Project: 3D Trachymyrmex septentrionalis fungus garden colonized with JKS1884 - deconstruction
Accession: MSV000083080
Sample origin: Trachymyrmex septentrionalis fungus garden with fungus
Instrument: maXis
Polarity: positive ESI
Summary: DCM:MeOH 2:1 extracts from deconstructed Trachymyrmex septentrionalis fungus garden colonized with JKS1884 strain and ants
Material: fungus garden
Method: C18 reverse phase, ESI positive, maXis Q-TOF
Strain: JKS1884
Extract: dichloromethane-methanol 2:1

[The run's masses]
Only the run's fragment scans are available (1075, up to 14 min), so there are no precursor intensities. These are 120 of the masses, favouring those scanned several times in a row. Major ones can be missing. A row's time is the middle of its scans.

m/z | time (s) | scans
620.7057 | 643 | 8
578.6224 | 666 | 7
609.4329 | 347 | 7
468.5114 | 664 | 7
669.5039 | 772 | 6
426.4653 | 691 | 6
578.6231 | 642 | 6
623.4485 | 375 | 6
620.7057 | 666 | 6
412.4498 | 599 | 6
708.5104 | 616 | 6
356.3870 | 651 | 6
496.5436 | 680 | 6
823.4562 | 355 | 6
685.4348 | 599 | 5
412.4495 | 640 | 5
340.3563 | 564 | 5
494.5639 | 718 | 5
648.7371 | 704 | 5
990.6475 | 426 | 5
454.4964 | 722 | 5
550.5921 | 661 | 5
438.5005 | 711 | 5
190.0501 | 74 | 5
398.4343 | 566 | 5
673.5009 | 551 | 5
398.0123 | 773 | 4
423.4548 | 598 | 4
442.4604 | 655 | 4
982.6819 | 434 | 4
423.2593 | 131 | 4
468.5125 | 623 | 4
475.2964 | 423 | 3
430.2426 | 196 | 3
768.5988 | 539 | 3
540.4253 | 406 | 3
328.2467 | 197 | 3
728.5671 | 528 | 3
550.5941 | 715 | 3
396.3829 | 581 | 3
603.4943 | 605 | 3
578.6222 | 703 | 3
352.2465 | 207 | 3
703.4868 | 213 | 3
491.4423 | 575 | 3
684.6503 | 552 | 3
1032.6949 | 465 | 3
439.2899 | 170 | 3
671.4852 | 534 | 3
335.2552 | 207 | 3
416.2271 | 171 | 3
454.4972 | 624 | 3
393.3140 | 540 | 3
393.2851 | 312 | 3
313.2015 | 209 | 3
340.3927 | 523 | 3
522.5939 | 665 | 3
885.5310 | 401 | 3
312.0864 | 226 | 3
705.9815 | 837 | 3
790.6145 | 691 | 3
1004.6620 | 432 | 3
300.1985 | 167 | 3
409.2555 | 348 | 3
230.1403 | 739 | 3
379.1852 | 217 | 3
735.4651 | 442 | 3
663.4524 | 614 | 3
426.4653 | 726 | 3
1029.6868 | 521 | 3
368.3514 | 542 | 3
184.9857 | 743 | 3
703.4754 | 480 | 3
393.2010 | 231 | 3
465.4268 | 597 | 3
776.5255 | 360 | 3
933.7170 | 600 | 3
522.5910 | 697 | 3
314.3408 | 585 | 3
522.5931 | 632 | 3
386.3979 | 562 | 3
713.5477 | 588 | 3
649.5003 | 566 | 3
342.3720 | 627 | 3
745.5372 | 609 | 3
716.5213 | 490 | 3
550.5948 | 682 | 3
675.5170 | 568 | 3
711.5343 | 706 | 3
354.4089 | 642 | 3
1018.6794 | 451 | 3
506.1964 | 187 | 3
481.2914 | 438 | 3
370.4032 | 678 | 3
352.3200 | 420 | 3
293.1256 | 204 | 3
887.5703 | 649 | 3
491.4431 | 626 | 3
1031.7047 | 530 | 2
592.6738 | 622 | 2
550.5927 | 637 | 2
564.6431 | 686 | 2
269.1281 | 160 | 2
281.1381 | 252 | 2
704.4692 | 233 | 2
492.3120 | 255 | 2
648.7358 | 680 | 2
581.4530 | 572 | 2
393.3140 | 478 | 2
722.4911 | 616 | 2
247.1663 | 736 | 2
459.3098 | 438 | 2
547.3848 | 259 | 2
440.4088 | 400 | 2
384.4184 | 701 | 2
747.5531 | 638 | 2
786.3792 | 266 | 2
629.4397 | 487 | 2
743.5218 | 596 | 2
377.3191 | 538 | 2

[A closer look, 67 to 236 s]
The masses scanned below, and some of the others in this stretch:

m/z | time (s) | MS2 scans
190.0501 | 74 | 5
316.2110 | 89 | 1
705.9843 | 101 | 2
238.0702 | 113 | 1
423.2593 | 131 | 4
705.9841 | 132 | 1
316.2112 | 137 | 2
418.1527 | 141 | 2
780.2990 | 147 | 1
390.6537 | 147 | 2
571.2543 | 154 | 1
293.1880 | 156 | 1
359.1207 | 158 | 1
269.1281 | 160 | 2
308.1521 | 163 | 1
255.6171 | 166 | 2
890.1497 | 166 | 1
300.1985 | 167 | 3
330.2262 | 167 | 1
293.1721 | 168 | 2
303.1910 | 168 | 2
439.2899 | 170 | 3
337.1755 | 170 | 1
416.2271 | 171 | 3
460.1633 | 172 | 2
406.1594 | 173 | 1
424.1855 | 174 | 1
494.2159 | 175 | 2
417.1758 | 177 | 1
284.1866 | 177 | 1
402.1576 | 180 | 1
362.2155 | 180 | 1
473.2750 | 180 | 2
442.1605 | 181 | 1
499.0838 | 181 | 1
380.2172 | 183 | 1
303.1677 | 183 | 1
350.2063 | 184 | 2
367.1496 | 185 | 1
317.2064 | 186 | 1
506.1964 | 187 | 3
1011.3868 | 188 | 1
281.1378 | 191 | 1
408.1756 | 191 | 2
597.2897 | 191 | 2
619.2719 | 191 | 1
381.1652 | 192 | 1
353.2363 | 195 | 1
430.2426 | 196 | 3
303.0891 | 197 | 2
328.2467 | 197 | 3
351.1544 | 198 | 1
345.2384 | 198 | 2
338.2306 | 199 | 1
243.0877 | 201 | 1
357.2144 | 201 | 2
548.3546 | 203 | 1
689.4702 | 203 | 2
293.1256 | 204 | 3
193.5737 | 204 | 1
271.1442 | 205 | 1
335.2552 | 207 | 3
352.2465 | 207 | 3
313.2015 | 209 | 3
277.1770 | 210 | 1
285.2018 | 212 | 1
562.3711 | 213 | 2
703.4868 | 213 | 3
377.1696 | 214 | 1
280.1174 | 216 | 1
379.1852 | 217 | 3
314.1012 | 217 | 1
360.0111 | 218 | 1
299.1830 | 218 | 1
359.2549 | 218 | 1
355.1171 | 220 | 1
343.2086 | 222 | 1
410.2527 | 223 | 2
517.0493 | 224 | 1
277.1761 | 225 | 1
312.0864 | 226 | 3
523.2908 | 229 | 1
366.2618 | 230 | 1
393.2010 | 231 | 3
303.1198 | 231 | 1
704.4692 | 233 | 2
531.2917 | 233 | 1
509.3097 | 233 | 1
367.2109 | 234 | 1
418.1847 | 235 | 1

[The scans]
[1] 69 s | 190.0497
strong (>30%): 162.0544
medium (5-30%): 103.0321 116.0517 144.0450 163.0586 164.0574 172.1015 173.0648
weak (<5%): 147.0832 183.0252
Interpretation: Best ion formula, uncertain: C10H8NO3+. This spectrum alone may not be enough to confirm it.
Fragment ions:
  144.0450 C9H6NO+ (CH2O2 lost)
  162.0544 C9H8NO2+ (CO lost)
Chance of each structure for C10H7NO3 [M+H]+:
  Kynurenic acid, O=C(O)c1cc(=O)c2ccccc2[nH]1 0.20
  8-hydroxy-2-quinolinecarboxylic acid, O=C(O)c1ccc2cccc(O)c2n1 0.05
  other 0.75

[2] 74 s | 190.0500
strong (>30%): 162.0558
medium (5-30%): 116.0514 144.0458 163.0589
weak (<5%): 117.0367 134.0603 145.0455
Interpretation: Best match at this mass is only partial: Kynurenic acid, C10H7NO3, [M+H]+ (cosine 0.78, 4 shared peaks). Formula candidates: C10H8NO3+ 0.88. If right, neutral C10H7NO3, [M+H]+. Losses from the precursor: CO to 162.0558, CH2O2 to 144.0458.

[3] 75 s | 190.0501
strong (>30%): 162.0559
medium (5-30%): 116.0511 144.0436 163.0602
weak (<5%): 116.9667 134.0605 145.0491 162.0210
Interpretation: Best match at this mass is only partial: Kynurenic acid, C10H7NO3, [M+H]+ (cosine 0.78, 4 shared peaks). Formula candidates: C10H8NO3+ 0.86. If right, neutral C10H7NO3, [M+H]+. Assuming C10H8NO3+: assigned ions: 162.0559 C9H8NO2+, 134.0605 C8H8NO+. Losses from the precursor: CO to 162.0559.

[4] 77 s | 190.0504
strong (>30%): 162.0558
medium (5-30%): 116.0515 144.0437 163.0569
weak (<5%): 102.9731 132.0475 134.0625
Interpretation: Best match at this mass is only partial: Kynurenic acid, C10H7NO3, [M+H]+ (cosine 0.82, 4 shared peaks). Formula candidates: C10H8NO3+ 0.63. If right, neutral C10H7NO3, [M+H]+. Assuming C10H8NO3+: fragment formulas: 162.0558 C9H8NO2+, 144.0437 C9H6NO+. Losses from the precursor: CO to 162.0558, C2H2O3 to 116.0515.

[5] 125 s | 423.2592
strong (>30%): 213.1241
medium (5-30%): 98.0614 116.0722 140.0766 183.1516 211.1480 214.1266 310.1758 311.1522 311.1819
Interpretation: Ion C21H35N4O5+, likely [M+H]+ of C21H34N4O5; structure open. A better scan would help confirm this.
Fragment ions:
  211.1480 C16H19+
  213.1241 C10H17N2O3+
  310.1758 C15H24N3O4+
Chance of each structure for C21H34N4O5 [M+H]+:
  CC(C)CC(N)C(=O)N1CCCC1C(=O)N1CCCC1C(=O)N1CCCC1C(=O)O (in silico) 0.11
  CCC(C)C(N)C(=O)N1CCCC1C(=O)N1CCCC1C(=O)N1CCCC1C(=O)O (in silico) 0.08
  other 0.81

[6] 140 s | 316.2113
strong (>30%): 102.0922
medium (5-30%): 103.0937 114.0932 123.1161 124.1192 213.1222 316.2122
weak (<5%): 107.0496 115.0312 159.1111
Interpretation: The ion is C16H30NO5+. A better scan would help confirm this.
Fragment ions:
  102.0922 C5H12NO+
  123.1161 C9H15+
  316.2122 C16H30NO5+ precursor

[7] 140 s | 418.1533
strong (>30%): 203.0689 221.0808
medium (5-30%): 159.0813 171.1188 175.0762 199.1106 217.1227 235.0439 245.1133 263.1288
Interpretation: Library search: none. Formula: undetermined.

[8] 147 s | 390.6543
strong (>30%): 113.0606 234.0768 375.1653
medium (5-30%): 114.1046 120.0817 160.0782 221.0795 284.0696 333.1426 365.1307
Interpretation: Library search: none. Formula: undetermined. Fragments with one fitting formula: 120.0817 C8H10N+, 113.0606 C6H9O2+. Possible markers: 120.0817 (phenylalanine immonium).

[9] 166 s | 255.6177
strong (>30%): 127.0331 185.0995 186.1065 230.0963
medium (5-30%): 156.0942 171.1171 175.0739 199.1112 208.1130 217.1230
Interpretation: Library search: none. Formula: undetermined.

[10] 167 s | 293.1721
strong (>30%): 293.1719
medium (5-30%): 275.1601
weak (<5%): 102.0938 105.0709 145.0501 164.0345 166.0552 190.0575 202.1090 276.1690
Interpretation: The ion is C15H26NaO4+. A better scan would help confirm this.

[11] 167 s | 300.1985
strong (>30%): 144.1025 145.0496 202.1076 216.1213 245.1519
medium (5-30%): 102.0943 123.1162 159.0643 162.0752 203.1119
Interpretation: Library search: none. Formula: undetermined. Fragments with one fitting formula: 144.1025 C7H14NO2+, 123.1162 C9H15+.

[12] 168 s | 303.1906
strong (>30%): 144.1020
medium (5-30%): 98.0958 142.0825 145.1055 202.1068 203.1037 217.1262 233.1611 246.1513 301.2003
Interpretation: Ion C14H27N2O5+, likely [M+H]+ of C14H26N2O5; structure open. Likely class: Carboxylic acids and derivatives.
Fragment ions:
  98.0958 C6H12N+
  144.1020 C7H14NO2+
  202.1068 C9H16NO4+
  203.1037 C8H15N2O4+

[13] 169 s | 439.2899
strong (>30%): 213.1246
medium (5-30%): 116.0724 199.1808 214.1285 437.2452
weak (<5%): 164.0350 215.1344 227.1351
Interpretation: [M+H]+ of C22H38N4O5; a weak lead is CCC(C)C(N)C(=O)NC(CC(C)C)C(=O)N1CCCC1C(=O)N1CCCC1C(=O)O or something close to it.
Fragment ions:
  199.1808 C11H23N2O+
  213.1246 C10H17N2O3+
Chance of each structure for C22H38N4O5 [M+H]+:
  CCC(C)C(N)C(=O)NC(CC(C)C)C(=O)N1CCCC1C(=O)N1CCCC1C(=O)O 0.15
  CCC(C)C(NC(=O)C(N)CC(C)C)C(=O)N1CCCC1C(=O)N1CCCC1C(=O)O (in silico) 0.06
  CC(C)CC(N)C(=O)NC(CC(C)C)C(=O)N1CCCC1C(=O)N1CCCC1C(=O)O (in silico) 0.05
  CCC(C)C(N)C(=O)NC(C(=O)N1CCCC1C(=O)N1CCCC1C(=O)O)C(C)CC (in silico) 0.04
  other 0.70

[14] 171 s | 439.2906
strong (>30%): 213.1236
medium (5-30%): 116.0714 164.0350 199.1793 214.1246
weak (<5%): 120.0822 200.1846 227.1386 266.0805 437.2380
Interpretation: [M+H]+ of C22H38N4O5; a weak lead is CCC(C)C(N)C(=O)NC(CC(C)C)C(=O)N1CCCC1C(=O)N1CCCC1C(=O)O or something close to it. Likely class: Polypeptides.
Fragment ions:
  116.0714 C5H10NO2+
  164.0350 C8H6NO3+
  213.1236 C10H17N2O3+
Chance of each structure for C22H38N4O5 [M+H]+:
  CCC(C)C(N)C(=O)NC(CC(C)C)C(=O)N1CCCC1C(=O)N1CCCC1C(=O)O 0.15
  CCC(C)C(NC(=O)C(N)CC(C)C)C(=O)N1CCCC1C(=O)N1CCCC1C(=O)O (in silico) 0.06
  CC(C)CC(N)C(=O)NC(CC(C)C)C(=O)N1CCCC1C(=O)N1CCCC1C(=O)O (in silico) 0.05
  CCC(C)C(N)C(=O)NC(C(=O)N1CCCC1C(=O)N1CCCC1C(=O)O)C(C)CC (in silico) 0.04
  other 0.70

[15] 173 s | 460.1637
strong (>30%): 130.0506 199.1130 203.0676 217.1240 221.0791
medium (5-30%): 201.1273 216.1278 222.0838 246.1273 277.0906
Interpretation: Best ion formula, uncertain: C20H30NO9S+.
Fragment ions:
  130.0506 C5H8NO3+
  199.1130 C14H15O+
  201.1273 C14H17O+
  246.1273 C18H16N+
  277.0906 C15H17O3S+

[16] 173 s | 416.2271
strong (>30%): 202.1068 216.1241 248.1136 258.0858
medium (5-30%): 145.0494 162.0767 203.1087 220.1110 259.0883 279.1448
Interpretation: Ion C20H34NO8+, likely [M+H]+ of C20H33NO8; structure open. A better scan would help confirm this.
Fragment ions:
  145.0494 C6H9O4+
  162.0767 C6H12NO4+
  202.1068 C9H16NO4+
  216.1241 C10H18NO4+
  248.1136 C10H18NO6+
  279.1448 C12H23O7+
Chance of each structure for C20H33NO8 [M+H]+:
  COC(=O)CCC(=O)OCCN1C(C)(C)CC(OC(=O)CCC(=O)O)CC1(C)C (in silico) 0.16
  other 0.84

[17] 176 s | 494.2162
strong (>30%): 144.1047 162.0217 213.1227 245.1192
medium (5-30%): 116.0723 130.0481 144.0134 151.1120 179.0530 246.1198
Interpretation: Ion C20H36N3O9S+, likely [M+H]+ of C20H35N3O9S; structure open.
Fragment ions:
  151.1120 C10H15O+
  162.0217 C5H8NO3S+
  179.0530 C10H11OS+
  213.1227 C10H17N2O3+

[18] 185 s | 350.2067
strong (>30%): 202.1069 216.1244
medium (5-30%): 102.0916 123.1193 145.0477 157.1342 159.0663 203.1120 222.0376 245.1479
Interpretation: Best ion formula, uncertain: C18H28N3O4+. A better scan would help confirm this.
Fragment ions:
  102.0916 C5H12NO+
  157.1342 C8H17N2O+
  159.0663 C7H11O4+
  202.1069 C9H16NO4+
  216.1244 C10H18NO4+

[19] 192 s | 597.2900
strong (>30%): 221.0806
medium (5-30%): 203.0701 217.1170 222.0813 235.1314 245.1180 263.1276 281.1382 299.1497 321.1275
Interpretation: Best ion formula, uncertain: C30H45O12+.
Fragment ions:
  203.0701 C12H11O3+
  221.0806 C12H13O4+
  245.1180 C15H17O3+
  263.1276 C15H19O4+
  281.1382 C15H21O5+
  299.1497 C15H23O6+
  321.1275 C24H17O+

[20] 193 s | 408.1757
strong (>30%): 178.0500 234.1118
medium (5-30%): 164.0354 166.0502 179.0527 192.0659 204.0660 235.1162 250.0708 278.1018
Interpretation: Ion C19H26N3O7+, likely [M+H]+ of C19H25N3O7; structure open.
Fragment ions:
  164.0354 C8H6NO3+
  166.0502 C8H8NO3+
  178.0500 C9H8NO3+
  192.0659 C10H10NO3+
  204.0660 C11H10NO3+
  234.1118 C13H16NO3+
  250.0708 C12H12NO5+
  278.1018 C14H16NO5+
Chance of each structure for C19H25N3O7 [M+H]+:
  CC(C)CC(C(=O)NC(CCC(N)=O)C(=O)O)N1Cc2c(O)cc(O)cc2C1=O (in silico) 0.12
  CCC(C)C(C(=O)NC(CCC(N)=O)C(=O)O)N1Cc2c(O)cc(O)cc2C1=O (in silico) 0.03
  other 0.85

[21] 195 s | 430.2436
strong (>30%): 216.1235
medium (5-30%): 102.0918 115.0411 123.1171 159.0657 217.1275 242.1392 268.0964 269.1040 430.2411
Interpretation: [M+H]+ of C21H35NO8, probably COC(=O)CCC(=O)OCCN1C(C)(C)CC(OC(=O)CCC(=O)OC)CC1(C)C.
Fragment ions:
  102.0918 C5H12NO+
  123.1171 C9H15+
  159.0657 C7H11O4+
  216.1235 C10H18NO4+
  242.1392 C12H20NO4+
  430.2411 C21H36NO8+ precursor
Chance of each structure for C21H35NO8 [M+H]+:
  COC(=O)CCC(=O)OCCN1C(C)(C)CC(OC(=O)CCC(=O)OC)CC1(C)C 0.76
  other 0.24

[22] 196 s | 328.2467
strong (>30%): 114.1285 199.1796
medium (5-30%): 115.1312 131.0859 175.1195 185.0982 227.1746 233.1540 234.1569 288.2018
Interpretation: Best ion formula, uncertain: C18H34NO4+. A better scan would help confirm this.
Fragment ions:
  114.1285 C7H16N+
  131.0859 C10H11+
  233.1540 C15H21O2+

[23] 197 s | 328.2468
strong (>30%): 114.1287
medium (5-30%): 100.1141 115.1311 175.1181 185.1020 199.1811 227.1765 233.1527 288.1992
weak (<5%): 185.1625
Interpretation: Best ion formula, uncertain: C18H34NO4+. A better scan would help confirm this.
Fragment ions:
  114.1287 C7H16N+
  233.1527 C15H21O2+

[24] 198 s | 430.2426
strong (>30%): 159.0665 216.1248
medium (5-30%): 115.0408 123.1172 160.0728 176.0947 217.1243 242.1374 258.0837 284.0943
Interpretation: Best ion formula, uncertain: C21H36NO8+. A better scan would help confirm this.

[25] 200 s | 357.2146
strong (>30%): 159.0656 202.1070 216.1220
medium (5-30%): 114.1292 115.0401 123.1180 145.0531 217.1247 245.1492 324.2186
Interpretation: Probably not a sample metabolite as such: magnesium adduct ion, MgC17H34N2O2Cl+.

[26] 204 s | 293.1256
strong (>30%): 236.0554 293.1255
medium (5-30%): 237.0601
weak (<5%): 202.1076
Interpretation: [M+Na]+ of C16H18N2O2, probably Quinolactacin A, CCC(C)C1N=C(O)c2c1n(C)c1ccccc1c2=O.
Fragment ions:
  236.0554 C12H9N2NaO2+•
  293.1255 C16H18N2NaO2+ precursor
Chance of each structure for C16H18N2O2 [M+Na]+:
  Quinolactacin A, CCC(C)C1N=C(O)c2c1n(C)c1ccccc1c2=O 0.74
  Quinolactacin E, CC(C)CC1NC(=O)c2c1n(C)c1ccccc1c2=O 0.04
  other 0.22

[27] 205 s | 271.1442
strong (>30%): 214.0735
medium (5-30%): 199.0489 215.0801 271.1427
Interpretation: Appears at about the same time as scan 26, and together they fit one molecule, C16H18N2O2, as [M+Na]+ there and [M+H]+ here. C16H18N2O2, seen as [M+H]+. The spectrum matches Quinolactacin A, CCC(C)C1NC(=O)c2c1n(C)c1ccccc1c2=O (MSI level 2).
Fragment ions:
  214.0735 C12H10N2O2+•
  271.1427 C16H19N2O2+ precursor

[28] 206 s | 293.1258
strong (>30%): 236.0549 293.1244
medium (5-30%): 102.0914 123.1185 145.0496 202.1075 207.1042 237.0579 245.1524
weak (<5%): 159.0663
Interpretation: Tentatively Quinolactacin A, CCC(C)C1N=C(O)c2c1n(C)c1ccccc1c2=O (C16H18N2O2, [M+Na]+).
Fragment ions:
  102.0914 C5H12NO+
  145.0496 C7H8NNaO+•
  202.1075 C10H15N2NaO+•
  236.0549 C12H9N2NaO2+•
  293.1244 C16H18N2NaO2+ precursor
Chance of each structure for C16H18N2O2 [M+Na]+:
  Quinolactacin A, CCC(C)C1N=C(O)c2c1n(C)c1ccccc1c2=O 0.57
  Quinolactacin E, CC(C)CC1NC(=O)c2c1n(C)c1ccccc1c2=O 0.14
  other 0.29

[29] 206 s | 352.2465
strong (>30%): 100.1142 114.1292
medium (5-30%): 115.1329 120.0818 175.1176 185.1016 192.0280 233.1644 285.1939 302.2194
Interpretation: Best ion formula, uncertain: C20H34NO4+. A better scan would help confirm this.

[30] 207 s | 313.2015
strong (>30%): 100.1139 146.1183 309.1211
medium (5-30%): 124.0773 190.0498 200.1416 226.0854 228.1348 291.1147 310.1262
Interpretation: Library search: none. Formula: undetermined. Fragments with one fitting formula: 146.1183 C7H16NO2+.

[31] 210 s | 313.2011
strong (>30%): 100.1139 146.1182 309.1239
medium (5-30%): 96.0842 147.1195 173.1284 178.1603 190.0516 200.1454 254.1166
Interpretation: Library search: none. Formula: undetermined. Fragments with one fitting formula: 146.1182 C7H16NO2+.

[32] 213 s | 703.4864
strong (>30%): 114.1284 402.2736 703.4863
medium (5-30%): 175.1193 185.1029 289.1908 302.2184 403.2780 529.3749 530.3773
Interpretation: Best ion formula, uncertain: C36H63N8O6+.
Fragment ions:
  114.1284 C7H16N+
  175.1193 C6H15N4O2+
  185.1029 C7H13N4O2+
  289.1908 C17H25N2O2+
  302.2184 C13H28N5O3+
  529.3749 C30H49N4O4+
  703.4863 C36H63N8O6+ precursor
Chance of each structure for C36H62N8O6 [M+H]+:
  CCC(C)C(C(=O)NC(CCCN=C(N)N)C(=O)O)N(C)C(=O)C(CC(C)C)NC(=O)C(Cc1ccccc1)NC(=O)C(CC(C)C)N(C)C 0.17
  other 0.83

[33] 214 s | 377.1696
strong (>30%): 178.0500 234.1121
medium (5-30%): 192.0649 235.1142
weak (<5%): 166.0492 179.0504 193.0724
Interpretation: Ion C19H25N2O6+, likely [M+H]+ of C19H24N2O6; structure open.
Fragment ions:
  178.0500 C9H8NO3+
  179.0504 C13H7O+
  192.0649 C10H10NO3+
  234.1121 C13H16NO3+
Chance of each structure for C19H24N2O6 [M+H]+:
  CC(C)CC(C(=O)N1CCCC1C(=O)O)N1Cc2c(O)cc(O)cc2C1=O (in silico) 0.18
  other 0.82

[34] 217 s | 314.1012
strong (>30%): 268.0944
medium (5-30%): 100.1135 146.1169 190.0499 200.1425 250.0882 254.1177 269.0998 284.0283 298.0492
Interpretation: Best ion formula, uncertain: C17H16NO5+.

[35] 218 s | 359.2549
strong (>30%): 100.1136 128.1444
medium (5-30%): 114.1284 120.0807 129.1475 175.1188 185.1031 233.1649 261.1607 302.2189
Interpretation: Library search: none. Formula: undetermined. Fragments with one fitting formula: 128.1444 C8H18N+, 120.0807 C8H10N+, 114.1284 C7H16N+. Possible markers: 120.0807 (phenylalanine immonium).

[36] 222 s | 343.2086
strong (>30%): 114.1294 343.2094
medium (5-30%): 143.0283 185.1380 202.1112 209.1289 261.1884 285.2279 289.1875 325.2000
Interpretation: Best ion formula, uncertain: C16H32NaO6+. A better scan would help confirm this. Much of the strong signal is not assigned to this ion.

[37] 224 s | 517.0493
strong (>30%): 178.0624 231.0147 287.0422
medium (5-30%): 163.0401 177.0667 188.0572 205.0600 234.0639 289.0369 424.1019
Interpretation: Ion C20H22ClN2O8S2+, likely [M+H]+ of C20H21ClN2O8S2; structure open. Likely class: Phenols.
Fragment ions:
  163.0401 C9H7O3+
  177.0667 C9H9N2O2+
  178.0624 C7H13ClNO2+
  188.0572 C8H14NS2+
  205.0600 C10H9N2O3+
  234.0639 C11H10N2O4+•
  424.1019 C19H21ClN2O7+•
Chance of each structure for C20H21ClN2O8S2 [M+H]+:
  COc1ccc(C2SSC34CC5(O)C(Cl)C=CC(O)C5ON3C(=O)C2NC4=O)c(O)c1OC 0.41
  COc1cc(C2SSC34CC5(O)C(Cl)C=CC(O)C5ON3C(=O)C2NC4=O)cc(O)c1OC 0.07
  COc1cc(OC)c(O)c(C2SSC34CC5(O)C(Cl)C=CC(O)C5ON3C(=O)C2NC4=O)c1 0.06
  other 0.46

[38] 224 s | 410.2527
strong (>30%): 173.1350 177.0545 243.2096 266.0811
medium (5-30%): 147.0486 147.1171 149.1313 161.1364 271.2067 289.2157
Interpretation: Best ion formula, uncertain: C22H36NO6+.

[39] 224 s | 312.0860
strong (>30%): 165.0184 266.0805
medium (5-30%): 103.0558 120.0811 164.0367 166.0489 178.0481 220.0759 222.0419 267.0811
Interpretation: Best ion formula, uncertain: C17H14NO5+. A better scan would help confirm this.
Fragment ions:
  165.0184 C8H5O4+
  220.0759 C15H10NO+ (C2H4O4 lost)
  266.0805 C16H12NO3+ (CH2O2 lost)

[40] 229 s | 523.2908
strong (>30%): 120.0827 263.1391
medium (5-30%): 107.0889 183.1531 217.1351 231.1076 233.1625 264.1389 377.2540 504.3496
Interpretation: Best ion formula, uncertain: C29H39N4O5+.
Fragment ions:
  217.1351 C13H17N2O+
  263.1391 C14H19N2O3+
  264.1389 C18H18NO+
  377.2540 C20H33N4O3+
Chance of each structure for C29H38N4O5 [M+H]+:
  CC(C)CC(N)C(=O)NC(Cc1ccccc1)C(=O)N1CCCC1C(=O)NC(Cc1ccccc1)C(=O)O (in silico) 0.04
  CCC(C)C(N)C(=O)NC(Cc1ccccc1)C(=O)N1CCCC1C(=O)NC(Cc1ccccc1)C(=O)O (in silico) 0.03
  CCC(C)C(NC(=O)C(N)Cc1ccccc1)C(=O)N1CCCC1C(=O)NC(Cc1ccccc1)C(=O)O (in silico) 0.03
  other 0.90

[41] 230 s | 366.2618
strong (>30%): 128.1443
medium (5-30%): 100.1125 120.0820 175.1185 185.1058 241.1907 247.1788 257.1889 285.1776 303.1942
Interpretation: Best ion formula, uncertain: C21H36NO4+. A better scan would help confirm this.
Fragment ions:
  100.1125 C6H14N+
  120.0820 C8H10N+
  128.1443 C8H18N+
  257.1889 C18H25O+

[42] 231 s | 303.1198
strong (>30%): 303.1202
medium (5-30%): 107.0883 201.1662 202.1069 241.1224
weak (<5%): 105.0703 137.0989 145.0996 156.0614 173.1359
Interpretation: Best ion formula, uncertain: C15H20NaO5+.

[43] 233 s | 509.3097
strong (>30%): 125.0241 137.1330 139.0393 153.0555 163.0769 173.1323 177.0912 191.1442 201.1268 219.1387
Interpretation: The ion is C28H45O8+.
Fragment ions:
  125.0241 C6H5O3+
  137.1330 C10H17+
  139.0393 C7H7O3+
  153.0555 C8H9O3+
  173.1323 C13H17+
  177.0912 C11H13O2+
  191.1442 C13H19O+
  201.1268 C14H17O+
  219.1387 C14H19O2+

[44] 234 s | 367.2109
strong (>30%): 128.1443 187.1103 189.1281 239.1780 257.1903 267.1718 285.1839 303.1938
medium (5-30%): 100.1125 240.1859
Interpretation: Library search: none. Formula: undetermined. Fragments with one fitting formula: 128.1443 C8H18N+, 100.1125 C6H14N+.

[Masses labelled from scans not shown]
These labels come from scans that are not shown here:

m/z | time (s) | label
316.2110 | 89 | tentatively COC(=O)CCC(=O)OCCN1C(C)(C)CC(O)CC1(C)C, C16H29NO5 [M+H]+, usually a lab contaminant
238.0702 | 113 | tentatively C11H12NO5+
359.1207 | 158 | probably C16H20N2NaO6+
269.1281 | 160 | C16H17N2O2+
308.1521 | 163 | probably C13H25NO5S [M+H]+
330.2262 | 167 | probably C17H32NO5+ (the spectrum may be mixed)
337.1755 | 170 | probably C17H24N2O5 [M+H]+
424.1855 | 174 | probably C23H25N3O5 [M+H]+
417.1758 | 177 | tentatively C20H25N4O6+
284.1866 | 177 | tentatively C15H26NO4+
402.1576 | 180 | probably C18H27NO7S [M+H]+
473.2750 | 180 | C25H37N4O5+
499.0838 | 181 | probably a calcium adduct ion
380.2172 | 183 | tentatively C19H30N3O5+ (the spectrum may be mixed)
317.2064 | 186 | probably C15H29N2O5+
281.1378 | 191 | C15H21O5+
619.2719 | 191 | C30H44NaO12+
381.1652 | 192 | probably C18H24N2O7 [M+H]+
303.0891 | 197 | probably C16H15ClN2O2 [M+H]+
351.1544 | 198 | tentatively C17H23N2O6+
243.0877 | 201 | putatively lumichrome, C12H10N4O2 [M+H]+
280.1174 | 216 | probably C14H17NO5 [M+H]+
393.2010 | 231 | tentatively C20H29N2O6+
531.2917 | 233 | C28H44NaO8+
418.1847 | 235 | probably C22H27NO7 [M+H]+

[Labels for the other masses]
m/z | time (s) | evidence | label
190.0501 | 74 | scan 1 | tentatively C10H8NO3+
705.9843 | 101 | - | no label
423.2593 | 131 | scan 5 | probably C21H34N4O5 [M+H]+
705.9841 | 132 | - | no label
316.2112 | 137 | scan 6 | probably C16H30NO5+
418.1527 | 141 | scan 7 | no label
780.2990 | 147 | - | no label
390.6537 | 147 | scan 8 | no label
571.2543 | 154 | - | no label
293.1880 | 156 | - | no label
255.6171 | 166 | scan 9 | no label
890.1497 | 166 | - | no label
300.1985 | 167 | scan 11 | no label
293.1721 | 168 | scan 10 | probably C15H26NaO4+
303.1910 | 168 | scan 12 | probably C14H26N2O5 [M+H]+
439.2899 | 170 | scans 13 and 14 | tentatively CCC(C)C(N)C(=O)NC(CC(C)C)C(=O)N1CCCC1C(=O)N1CCCC1C(=O)O or an isomer, C22H38N4O5 [M+H]+
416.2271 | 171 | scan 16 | probably C20H33NO8 [M+H]+
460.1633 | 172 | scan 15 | tentatively C20H30NO9S+
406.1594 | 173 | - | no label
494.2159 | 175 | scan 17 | probably C20H35N3O9S [M+H]+
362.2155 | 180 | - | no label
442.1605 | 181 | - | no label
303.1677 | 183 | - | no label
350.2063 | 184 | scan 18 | tentatively C18H28N3O4+
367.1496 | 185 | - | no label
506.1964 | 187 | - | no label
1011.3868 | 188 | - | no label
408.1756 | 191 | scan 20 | probably C19H25N3O7 [M+H]+
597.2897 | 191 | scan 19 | tentatively C30H45O12+
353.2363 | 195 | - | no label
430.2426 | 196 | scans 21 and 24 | likely COC(=O)CCC(=O)OCCN1C(C)(C)CC(OC(=O)CCC(=O)OC)CC1(C)C, C21H35NO8 [M+H]+, usually a lab contaminant
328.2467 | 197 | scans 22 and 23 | tentatively C18H34NO4+
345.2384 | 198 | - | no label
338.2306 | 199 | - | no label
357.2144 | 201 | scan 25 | probably a magnesium adduct ion
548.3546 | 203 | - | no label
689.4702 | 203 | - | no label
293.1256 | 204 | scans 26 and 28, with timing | probably [M+Na]+ of the molecule that gives 271.1442 (putatively Quinolactacin A)
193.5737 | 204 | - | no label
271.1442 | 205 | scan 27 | putatively Quinolactacin A, C16H18N2O2 [M+H]+
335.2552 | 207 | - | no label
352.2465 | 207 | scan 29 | tentatively C20H34NO4+
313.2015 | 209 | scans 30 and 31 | no label
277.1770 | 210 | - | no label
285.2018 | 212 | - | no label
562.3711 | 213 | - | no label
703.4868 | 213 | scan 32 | tentatively C36H63N8O6+
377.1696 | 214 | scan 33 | probably C19H24N2O6 [M+H]+
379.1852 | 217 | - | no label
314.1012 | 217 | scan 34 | tentatively C17H16NO5+
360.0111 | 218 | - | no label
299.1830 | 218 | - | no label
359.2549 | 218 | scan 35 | no label
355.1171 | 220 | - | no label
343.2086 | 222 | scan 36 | tentatively C16H32NaO6+ (the spectrum may be mixed)
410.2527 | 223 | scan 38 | tentatively C22H36NO6+
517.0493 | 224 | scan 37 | probably C20H21ClN2O8S2 [M+H]+
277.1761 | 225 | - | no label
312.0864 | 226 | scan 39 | tentatively C17H14NO5+
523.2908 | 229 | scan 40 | tentatively C29H39N4O5+
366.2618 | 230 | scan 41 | tentatively C21H36NO4+
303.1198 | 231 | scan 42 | tentatively C15H20NaO5+
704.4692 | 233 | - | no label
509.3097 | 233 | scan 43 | C28H45O8+
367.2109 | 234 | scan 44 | no label

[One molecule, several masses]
- At 205 s, 2 masses probably come from one molecule, putatively Quinolactacin A (C16H18N2O2): 271.1442 [M+H]+ and 293.1256 [M+Na]+.